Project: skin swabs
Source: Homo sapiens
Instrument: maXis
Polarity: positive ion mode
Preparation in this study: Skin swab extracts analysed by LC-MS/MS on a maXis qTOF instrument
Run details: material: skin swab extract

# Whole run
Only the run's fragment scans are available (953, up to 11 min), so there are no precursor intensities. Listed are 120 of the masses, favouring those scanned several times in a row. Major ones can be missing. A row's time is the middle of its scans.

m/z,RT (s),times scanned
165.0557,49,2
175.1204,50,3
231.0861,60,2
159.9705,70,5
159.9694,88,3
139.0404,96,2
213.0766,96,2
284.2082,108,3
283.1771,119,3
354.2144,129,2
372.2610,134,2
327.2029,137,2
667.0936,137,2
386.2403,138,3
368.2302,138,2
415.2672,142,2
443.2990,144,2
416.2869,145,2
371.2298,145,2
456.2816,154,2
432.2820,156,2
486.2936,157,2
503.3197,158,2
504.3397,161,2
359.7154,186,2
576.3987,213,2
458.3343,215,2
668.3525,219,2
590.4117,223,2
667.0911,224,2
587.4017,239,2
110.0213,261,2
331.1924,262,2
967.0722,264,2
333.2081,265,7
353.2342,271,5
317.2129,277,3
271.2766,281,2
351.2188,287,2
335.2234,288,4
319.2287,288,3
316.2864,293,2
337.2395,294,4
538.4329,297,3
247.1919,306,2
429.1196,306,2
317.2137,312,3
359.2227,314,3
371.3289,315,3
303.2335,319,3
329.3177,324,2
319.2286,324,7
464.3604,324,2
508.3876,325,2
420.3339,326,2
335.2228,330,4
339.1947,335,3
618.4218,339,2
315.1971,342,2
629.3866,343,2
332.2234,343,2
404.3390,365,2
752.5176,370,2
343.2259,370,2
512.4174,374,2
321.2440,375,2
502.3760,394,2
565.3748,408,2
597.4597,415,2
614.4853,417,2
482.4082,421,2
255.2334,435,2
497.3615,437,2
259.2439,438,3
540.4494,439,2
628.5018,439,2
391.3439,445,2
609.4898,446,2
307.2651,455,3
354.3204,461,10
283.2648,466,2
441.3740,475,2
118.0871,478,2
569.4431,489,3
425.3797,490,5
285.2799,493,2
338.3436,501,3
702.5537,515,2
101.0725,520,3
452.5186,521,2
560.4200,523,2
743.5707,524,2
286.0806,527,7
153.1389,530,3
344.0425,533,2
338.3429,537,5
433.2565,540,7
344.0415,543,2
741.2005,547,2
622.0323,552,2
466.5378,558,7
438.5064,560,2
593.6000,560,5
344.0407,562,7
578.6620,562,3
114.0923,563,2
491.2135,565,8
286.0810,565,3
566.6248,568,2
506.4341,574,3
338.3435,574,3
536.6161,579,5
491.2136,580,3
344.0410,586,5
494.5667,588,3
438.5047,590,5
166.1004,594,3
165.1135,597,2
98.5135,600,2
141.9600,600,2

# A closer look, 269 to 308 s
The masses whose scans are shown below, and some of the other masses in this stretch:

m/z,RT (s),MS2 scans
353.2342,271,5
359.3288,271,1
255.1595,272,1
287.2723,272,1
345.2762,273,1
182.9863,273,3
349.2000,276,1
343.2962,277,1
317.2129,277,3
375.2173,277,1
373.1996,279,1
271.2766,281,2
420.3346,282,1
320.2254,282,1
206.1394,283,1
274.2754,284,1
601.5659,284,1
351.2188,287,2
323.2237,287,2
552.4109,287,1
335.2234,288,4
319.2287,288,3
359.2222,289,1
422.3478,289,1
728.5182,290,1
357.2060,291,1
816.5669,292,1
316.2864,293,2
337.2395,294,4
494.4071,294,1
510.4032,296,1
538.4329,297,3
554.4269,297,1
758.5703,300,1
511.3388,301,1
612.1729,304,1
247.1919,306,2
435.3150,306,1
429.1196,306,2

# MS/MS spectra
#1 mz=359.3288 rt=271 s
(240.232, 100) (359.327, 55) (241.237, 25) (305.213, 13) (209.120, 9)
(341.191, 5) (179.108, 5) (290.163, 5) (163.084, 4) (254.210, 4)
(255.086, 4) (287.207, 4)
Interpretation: Tentatively CCCCCCCCCCCC(=O)NCCC[N+](C)(C)CC(O)CO or a related isomer (C20H43N2O3, [M]+). Estimated probability 0.65. Likely class: Fatty Acyls. This scan alone may not settle the call.
Peaks: 359.327 C20H43N2O3+ precursor | 240.232 C15H30NO+ | 179.108 C11H15O2+

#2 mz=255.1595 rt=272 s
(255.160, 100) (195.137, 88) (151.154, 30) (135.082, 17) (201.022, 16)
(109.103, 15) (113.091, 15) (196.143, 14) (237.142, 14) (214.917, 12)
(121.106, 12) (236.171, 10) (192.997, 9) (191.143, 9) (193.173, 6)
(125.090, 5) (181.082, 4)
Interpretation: Best ion formula, uncertain: C14H23O4+. This scan alone may not settle the call.

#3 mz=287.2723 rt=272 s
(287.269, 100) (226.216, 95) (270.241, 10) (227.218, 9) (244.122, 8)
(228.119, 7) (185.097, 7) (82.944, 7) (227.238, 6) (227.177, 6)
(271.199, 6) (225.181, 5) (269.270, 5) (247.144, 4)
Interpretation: Best ion formula, uncertain: C16H35N2O2+. This scan alone may not settle the call. Estimated probability 0.70.
Peaks: 287.269 C16H35N2O2+ precursor | 270.241 C16H32NO2+ (NH3 lost) | 227.238 C15H31O+ (CH4N2O lost) | 226.216 C14H28NO+ (C2H7NO lost)

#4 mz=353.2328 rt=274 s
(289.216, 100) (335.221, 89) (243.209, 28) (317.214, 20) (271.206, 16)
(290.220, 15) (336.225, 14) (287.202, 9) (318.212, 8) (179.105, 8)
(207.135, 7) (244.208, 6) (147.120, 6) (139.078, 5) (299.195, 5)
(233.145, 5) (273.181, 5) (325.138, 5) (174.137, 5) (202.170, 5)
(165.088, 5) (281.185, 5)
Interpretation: Ion C20H33O5+, likely [M+H]+ of C20H32O5; structure open. Estimated probability 0.87.
Peaks: 335.221 C20H31O4+ (H2O lost) | 317.214 C20H29O3+ (2 H2O lost) | 289.216 C19H29O2+ (CH2O2 + H2O lost) | 287.202 C19H27O2+ | 271.206 C19H27O+ | 243.209 C18H27+ | 179.105 C11H15O2+

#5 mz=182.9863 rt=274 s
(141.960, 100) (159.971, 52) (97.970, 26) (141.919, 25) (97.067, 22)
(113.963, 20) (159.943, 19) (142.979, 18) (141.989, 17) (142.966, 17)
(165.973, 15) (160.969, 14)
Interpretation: Likely inorganic or metal-containing ion. Estimated probability 0.80.

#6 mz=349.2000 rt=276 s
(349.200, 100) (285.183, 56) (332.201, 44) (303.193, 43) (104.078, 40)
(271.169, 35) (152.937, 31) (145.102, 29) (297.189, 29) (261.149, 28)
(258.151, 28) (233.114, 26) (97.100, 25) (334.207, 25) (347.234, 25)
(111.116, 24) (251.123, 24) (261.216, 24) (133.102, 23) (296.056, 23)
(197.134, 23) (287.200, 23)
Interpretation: The ion is C20H29O5+. Estimated probability 0.98.
Peaks: 349.200 C20H29O5+ precursor | 303.193 C19H27O3+ (CH2O2 lost) | 287.200 C19H27O2+ (CH2O3 lost) | 285.183 C19H25O2+ (CH2O2 + H2O lost) | 271.169 C18H23O2+ (C2H6O3 lost) | 261.149 C16H21O3+ (C4H8O2 lost) | 197.134 C15H17+ | 145.102 C11H13+ | 133.102 C10H13+ | 111.116 C8H15+ | 97.100 C7H13+

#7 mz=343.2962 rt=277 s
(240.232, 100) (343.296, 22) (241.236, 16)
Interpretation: The ion is C19H39N2O3+. Estimated probability 0.98. Likely class: Carboxylic acids and derivatives.
Peaks: 343.296 C19H39N2O3+ precursor | 240.232 C15H30NO+

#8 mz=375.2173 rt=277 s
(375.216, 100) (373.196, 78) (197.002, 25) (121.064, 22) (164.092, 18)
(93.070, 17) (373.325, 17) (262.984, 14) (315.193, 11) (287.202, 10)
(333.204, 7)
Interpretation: Best ion formula, uncertain: C20H32NaO5+. This ion alone may not settle the call.

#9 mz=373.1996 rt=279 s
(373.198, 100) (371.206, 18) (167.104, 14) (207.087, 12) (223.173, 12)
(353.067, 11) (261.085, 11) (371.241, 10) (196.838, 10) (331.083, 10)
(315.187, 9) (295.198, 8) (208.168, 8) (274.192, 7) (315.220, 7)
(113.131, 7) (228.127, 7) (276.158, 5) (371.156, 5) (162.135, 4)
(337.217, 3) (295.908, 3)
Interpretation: The ion is C20H30NaO5+. This ion alone may not settle the call.

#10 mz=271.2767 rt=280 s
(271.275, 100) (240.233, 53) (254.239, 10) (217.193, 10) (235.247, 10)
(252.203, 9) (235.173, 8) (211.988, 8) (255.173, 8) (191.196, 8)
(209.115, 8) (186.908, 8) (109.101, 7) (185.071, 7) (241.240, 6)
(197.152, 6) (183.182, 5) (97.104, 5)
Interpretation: Best ion formula, uncertain: C16H35N2O+. This scan alone may not settle the call.

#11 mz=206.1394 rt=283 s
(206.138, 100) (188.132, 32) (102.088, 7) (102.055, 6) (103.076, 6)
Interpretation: Ion C9H20NO4+, likely [M+H]+ of C9H19NO4; structure open.

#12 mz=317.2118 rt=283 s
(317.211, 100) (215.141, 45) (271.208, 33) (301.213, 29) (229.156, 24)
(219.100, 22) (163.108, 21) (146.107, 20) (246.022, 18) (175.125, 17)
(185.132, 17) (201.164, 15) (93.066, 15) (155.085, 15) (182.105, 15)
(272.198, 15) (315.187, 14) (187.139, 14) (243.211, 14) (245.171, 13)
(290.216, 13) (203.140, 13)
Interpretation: Ion C20H29O3+, likely [M+H]+ of C20H28O3; structure open.

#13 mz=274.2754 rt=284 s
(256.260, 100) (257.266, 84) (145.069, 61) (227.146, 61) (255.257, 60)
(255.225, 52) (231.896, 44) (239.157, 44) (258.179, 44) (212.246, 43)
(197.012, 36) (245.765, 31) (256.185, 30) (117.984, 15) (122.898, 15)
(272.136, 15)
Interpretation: The ion is C16H36NO2+. This scan alone may not settle the call.

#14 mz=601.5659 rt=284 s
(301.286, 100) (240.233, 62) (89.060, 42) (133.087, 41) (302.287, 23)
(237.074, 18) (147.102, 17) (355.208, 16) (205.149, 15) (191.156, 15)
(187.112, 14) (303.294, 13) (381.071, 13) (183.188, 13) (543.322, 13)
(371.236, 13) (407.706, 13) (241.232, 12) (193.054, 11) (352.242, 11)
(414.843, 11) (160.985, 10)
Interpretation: Best ion formula, uncertain: C34H73N4O4+. This scan alone may not settle the call. Estimated probability 0.86.
Peaks: 240.233 C15H30NO+ | 191.156 C12H19N2+ | 187.112 C13H15O+ | 147.102 C7H15O3+

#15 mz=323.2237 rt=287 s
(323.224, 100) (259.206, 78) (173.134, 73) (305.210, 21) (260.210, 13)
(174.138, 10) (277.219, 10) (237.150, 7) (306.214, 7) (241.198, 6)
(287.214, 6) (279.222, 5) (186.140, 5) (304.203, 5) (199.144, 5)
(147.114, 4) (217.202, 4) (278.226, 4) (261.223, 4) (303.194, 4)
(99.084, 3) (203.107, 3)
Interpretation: Best ion formula, uncertain: C19H31O4+. Estimated probability 0.79.
Peaks: 323.224 C19H31O4+ precursor | 305.210 C19H29O3+ (H2O lost) | 277.219 C18H29O2+ (CH2O2 lost) | 261.223 C18H29O+ (CH2O3 lost) | 259.206 C18H27O+ (CH2O2 + H2O lost) | 237.150 C14H21O3+ (C5H10O lost)

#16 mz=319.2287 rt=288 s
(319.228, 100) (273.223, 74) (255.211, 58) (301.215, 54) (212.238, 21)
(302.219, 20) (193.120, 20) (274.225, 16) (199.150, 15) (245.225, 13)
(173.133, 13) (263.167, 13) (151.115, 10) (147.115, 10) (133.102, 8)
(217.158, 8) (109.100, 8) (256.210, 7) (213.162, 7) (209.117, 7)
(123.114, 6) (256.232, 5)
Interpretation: Best ion formula, uncertain: C20H31O3+. Estimated probability 0.80.
Structure candidates for C20H30O3 [M+H]+, most likely first: Isosteviol, CC12CCC3C(CCC4C(C)(C(=O)O)CCCC34C)(CC1=O)C2 0.18 | something else 0.82
Peaks: 319.228 C20H31O3+ precursor | 301.215 C20H29O2+ (H2O lost) | 273.223 C19H29O+ (CH2O2 lost) | 255.211 C19H27+ (CH2O2 + H2O lost) | 245.225 C18H29+ (C2H2O3 lost) | 217.158 C15H21O+ | 213.162 C16H21+ | 209.117 C12H17O3+ | 199.150 C15H19+ | 193.120 C12H17O2+ | 173.133 C13H17+ | 147.115 C11H15+ | 133.102 C10H13+ | 109.100 C8H13+

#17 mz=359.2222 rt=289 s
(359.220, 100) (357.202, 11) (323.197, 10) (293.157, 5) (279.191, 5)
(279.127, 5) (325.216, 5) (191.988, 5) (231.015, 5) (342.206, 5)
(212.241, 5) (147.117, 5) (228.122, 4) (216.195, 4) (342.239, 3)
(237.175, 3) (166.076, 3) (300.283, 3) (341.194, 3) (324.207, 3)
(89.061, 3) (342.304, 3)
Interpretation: Best ion formula, uncertain: C20H32NaO4+. This scan alone may not settle the call.

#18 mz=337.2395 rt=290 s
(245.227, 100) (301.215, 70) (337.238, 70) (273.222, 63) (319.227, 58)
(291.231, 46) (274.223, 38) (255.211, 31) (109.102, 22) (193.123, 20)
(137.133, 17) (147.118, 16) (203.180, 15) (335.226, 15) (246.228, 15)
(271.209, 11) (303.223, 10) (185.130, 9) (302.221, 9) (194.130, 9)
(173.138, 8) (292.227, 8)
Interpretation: Ion C20H33O4+, likely [M+H]+ of C20H32O4; structure open. Estimated probability 0.96.
Peaks: 337.238 C20H33O4+ precursor | 319.227 C20H31O3+ (H2O lost) | 301.215 C20H29O2+ (2 H2O lost) | 291.231 C19H31O2+ (CH2O2 lost) | 273.222 C19H29O+ (CH2O2 + H2O lost) | 255.211 C19H27+ | 245.227 C18H29+ (C2H4O4 lost) | 203.180 C15H23+ | 193.123 C12H17O2+ | 185.130 C14H17+ | 147.118 C11H15+ | 137.133 C10H17+ | 109.102 C8H13+

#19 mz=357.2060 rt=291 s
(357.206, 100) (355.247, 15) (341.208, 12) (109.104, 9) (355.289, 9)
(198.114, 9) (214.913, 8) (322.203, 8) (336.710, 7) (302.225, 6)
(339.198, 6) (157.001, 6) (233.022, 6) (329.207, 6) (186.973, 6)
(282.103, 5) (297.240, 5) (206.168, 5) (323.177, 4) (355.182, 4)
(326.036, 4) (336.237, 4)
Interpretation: The ion is C20H30NaO4+. This ion alone may not settle the call.

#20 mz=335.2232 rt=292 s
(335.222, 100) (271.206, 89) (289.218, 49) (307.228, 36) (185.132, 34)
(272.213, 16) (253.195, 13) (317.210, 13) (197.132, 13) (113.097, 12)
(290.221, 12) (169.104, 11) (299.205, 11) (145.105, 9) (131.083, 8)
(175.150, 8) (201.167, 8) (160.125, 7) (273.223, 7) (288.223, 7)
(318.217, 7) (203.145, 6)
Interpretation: Ion C20H31O4+, likely [M+H]+ of C20H30O4; structure open. Estimated probability 0.75.
Structure candidates for C20H30O4 [M+H]+, most likely first: CC(C)C12CCC3(CCC4C(C)(C(=O)O)CCCC4(C)C3=O)C1O2 0.06 | CC(C)C(=O)CCC1C(C=O)=CCC2C(C)(C(=O)O)CCCC12C 0.04 | something else 0.90
Peaks: 335.222 C20H31O4+ precursor | 317.210 C20H29O3+ (H2O lost) | 307.228 C19H31O3+ (CO lost) | 289.218 C19H29O2+ (CH2O2 lost) | 273.223 C19H29O+ (CH2O3 lost) | 271.206 C19H27O+ (CH2O2 + H2O lost) | 253.195 C19H25+ | 203.145 C14H19O+ | 185.132 C14H17+ | 175.150 C13H19+ | 131.083 C10H11+ | 113.097 C7H13O+

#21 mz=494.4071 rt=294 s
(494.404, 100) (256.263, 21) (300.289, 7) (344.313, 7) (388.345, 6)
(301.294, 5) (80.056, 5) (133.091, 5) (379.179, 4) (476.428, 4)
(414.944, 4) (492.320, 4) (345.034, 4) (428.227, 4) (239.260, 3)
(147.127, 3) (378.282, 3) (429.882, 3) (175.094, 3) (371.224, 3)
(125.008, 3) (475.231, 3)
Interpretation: Best ion formula, uncertain: C26H56NO7+. This scan alone may not settle the call.

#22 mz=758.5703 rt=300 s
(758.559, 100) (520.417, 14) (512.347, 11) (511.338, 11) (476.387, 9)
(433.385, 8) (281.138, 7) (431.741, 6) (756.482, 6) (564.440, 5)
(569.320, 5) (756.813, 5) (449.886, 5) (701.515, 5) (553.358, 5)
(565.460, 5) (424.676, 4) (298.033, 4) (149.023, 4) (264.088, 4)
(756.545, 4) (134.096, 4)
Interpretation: Ranked ion formulas (unconfirmed): C42H81NO8P+ 0.15. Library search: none.

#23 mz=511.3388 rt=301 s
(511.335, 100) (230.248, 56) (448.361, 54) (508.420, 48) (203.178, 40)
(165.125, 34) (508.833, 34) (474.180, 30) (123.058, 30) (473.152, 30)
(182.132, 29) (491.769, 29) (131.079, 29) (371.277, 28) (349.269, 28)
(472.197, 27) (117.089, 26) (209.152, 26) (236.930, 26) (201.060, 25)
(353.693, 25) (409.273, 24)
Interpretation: Best ion formula, uncertain: C30H48NaO5+. This ion alone may not settle the call. Much of the strong signal is not assigned to this ion.

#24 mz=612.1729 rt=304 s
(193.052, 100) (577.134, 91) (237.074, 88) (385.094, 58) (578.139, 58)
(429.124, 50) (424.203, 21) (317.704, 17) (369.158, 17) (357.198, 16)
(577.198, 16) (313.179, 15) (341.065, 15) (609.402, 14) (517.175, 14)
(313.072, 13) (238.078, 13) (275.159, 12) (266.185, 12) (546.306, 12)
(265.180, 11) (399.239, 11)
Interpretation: Best ion formula, uncertain: C30H30NO13+. Estimated probability 0.78.
Peaks: 577.134 C30H25O12+ (H2O + NH3 lost) | 341.065 C18H13O7+ | 313.179 C20H25O3+ | 313.072 C17H13O6+ | 237.074 C12H13O5+

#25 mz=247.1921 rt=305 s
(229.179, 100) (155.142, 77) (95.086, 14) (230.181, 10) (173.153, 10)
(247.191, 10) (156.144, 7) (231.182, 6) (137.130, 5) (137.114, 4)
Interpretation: Tentatively the lipid MG 10:0 (C13H26O4, [M+H]+). Estimated probability 0.70.
Peaks: 247.191 C13H27O4+ precursor | 229.179 C13H25O3+ (H2O lost) | 173.153 C10H21O2+ (C3H6O2 lost) | 155.142 C10H19O+ (C3H8O3 lost) | 95.086 C7H11+

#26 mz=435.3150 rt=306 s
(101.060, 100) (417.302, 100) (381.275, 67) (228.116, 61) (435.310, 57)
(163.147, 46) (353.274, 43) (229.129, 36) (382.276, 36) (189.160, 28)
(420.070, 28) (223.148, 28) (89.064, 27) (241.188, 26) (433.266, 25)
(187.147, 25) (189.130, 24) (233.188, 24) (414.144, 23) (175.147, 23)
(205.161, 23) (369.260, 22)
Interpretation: Best ion formula, uncertain: C26H43O5+. This scan alone may not settle the call. Estimated probability 0.86.
Peaks: 435.310 C26H43O5+ precursor | 417.302 C26H41O4+ (H2O lost) | 381.275 C26H37O2+ (3 H2O lost) | 369.260 C21H37O5+ (C5H6 lost) | 233.188 C16H25O+ | 223.148 C17H19+ | 187.147 C14H19+ | 175.147 C13H19+ | 163.147 C12H19+ | 101.060 C5H9O2+

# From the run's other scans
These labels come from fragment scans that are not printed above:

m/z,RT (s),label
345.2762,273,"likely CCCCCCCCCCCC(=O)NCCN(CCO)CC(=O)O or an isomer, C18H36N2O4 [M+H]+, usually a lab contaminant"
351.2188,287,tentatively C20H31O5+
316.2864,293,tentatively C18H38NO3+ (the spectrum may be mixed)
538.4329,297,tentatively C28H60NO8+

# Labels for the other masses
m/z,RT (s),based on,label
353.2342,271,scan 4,probably C20H32O5 [M+H]+
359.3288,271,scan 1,"tentatively CCCCCCCCCCCC(=O)NCCC[N+](C)(C)CC(O)CO or an isomer, C20H43N2O3 [M]+, usually a lab contaminant"
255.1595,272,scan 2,tentatively C14H23O4+
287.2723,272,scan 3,tentatively C16H35N2O2+
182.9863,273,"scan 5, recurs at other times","probably an inorganic or metal-containing ion (perhaps background, or a peak's tail)"
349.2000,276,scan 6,C20H29O5+
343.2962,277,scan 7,C19H39N2O3+
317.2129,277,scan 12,probably C20H28O3 [M+H]+
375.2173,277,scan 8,tentatively C20H32NaO5+
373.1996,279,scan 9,probably C20H30NaO5+
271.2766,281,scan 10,tentatively C16H35N2O+
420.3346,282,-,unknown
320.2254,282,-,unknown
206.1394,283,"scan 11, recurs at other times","probably C9H19NO4 [M+H]+ (perhaps background, or a peak's tail)"
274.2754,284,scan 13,probably C16H36NO2+
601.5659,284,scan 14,tentatively C34H73N4O4+
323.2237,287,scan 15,tentatively C19H31O4+
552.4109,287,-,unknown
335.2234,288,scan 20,probably C20H30O4 [M+H]+
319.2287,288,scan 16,tentatively C20H31O3+
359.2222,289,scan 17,tentatively C20H32NaO4+
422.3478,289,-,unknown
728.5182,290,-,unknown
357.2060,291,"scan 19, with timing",probably [M+Na]+ of the molecule that gives 335.2234 (C20H30O4)
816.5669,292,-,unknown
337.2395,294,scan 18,probably C20H32O4 [M+H]+
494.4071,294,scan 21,tentatively C26H56NO7+
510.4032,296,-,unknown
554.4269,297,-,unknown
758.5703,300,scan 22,unknown
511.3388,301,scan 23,tentatively C30H48NaO5+ (the spectrum may be mixed)
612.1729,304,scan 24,tentatively C30H30NO13+
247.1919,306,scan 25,"tentatively MG 10:0, C13H26O4 [M+H]+"
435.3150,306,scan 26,tentatively C26H43O5+
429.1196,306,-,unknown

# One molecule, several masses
- At 288 s, 2 masses probably come from one molecule, C20H30O4: 335.2234 [M+H]+ and 357.2060 [M+Na]+.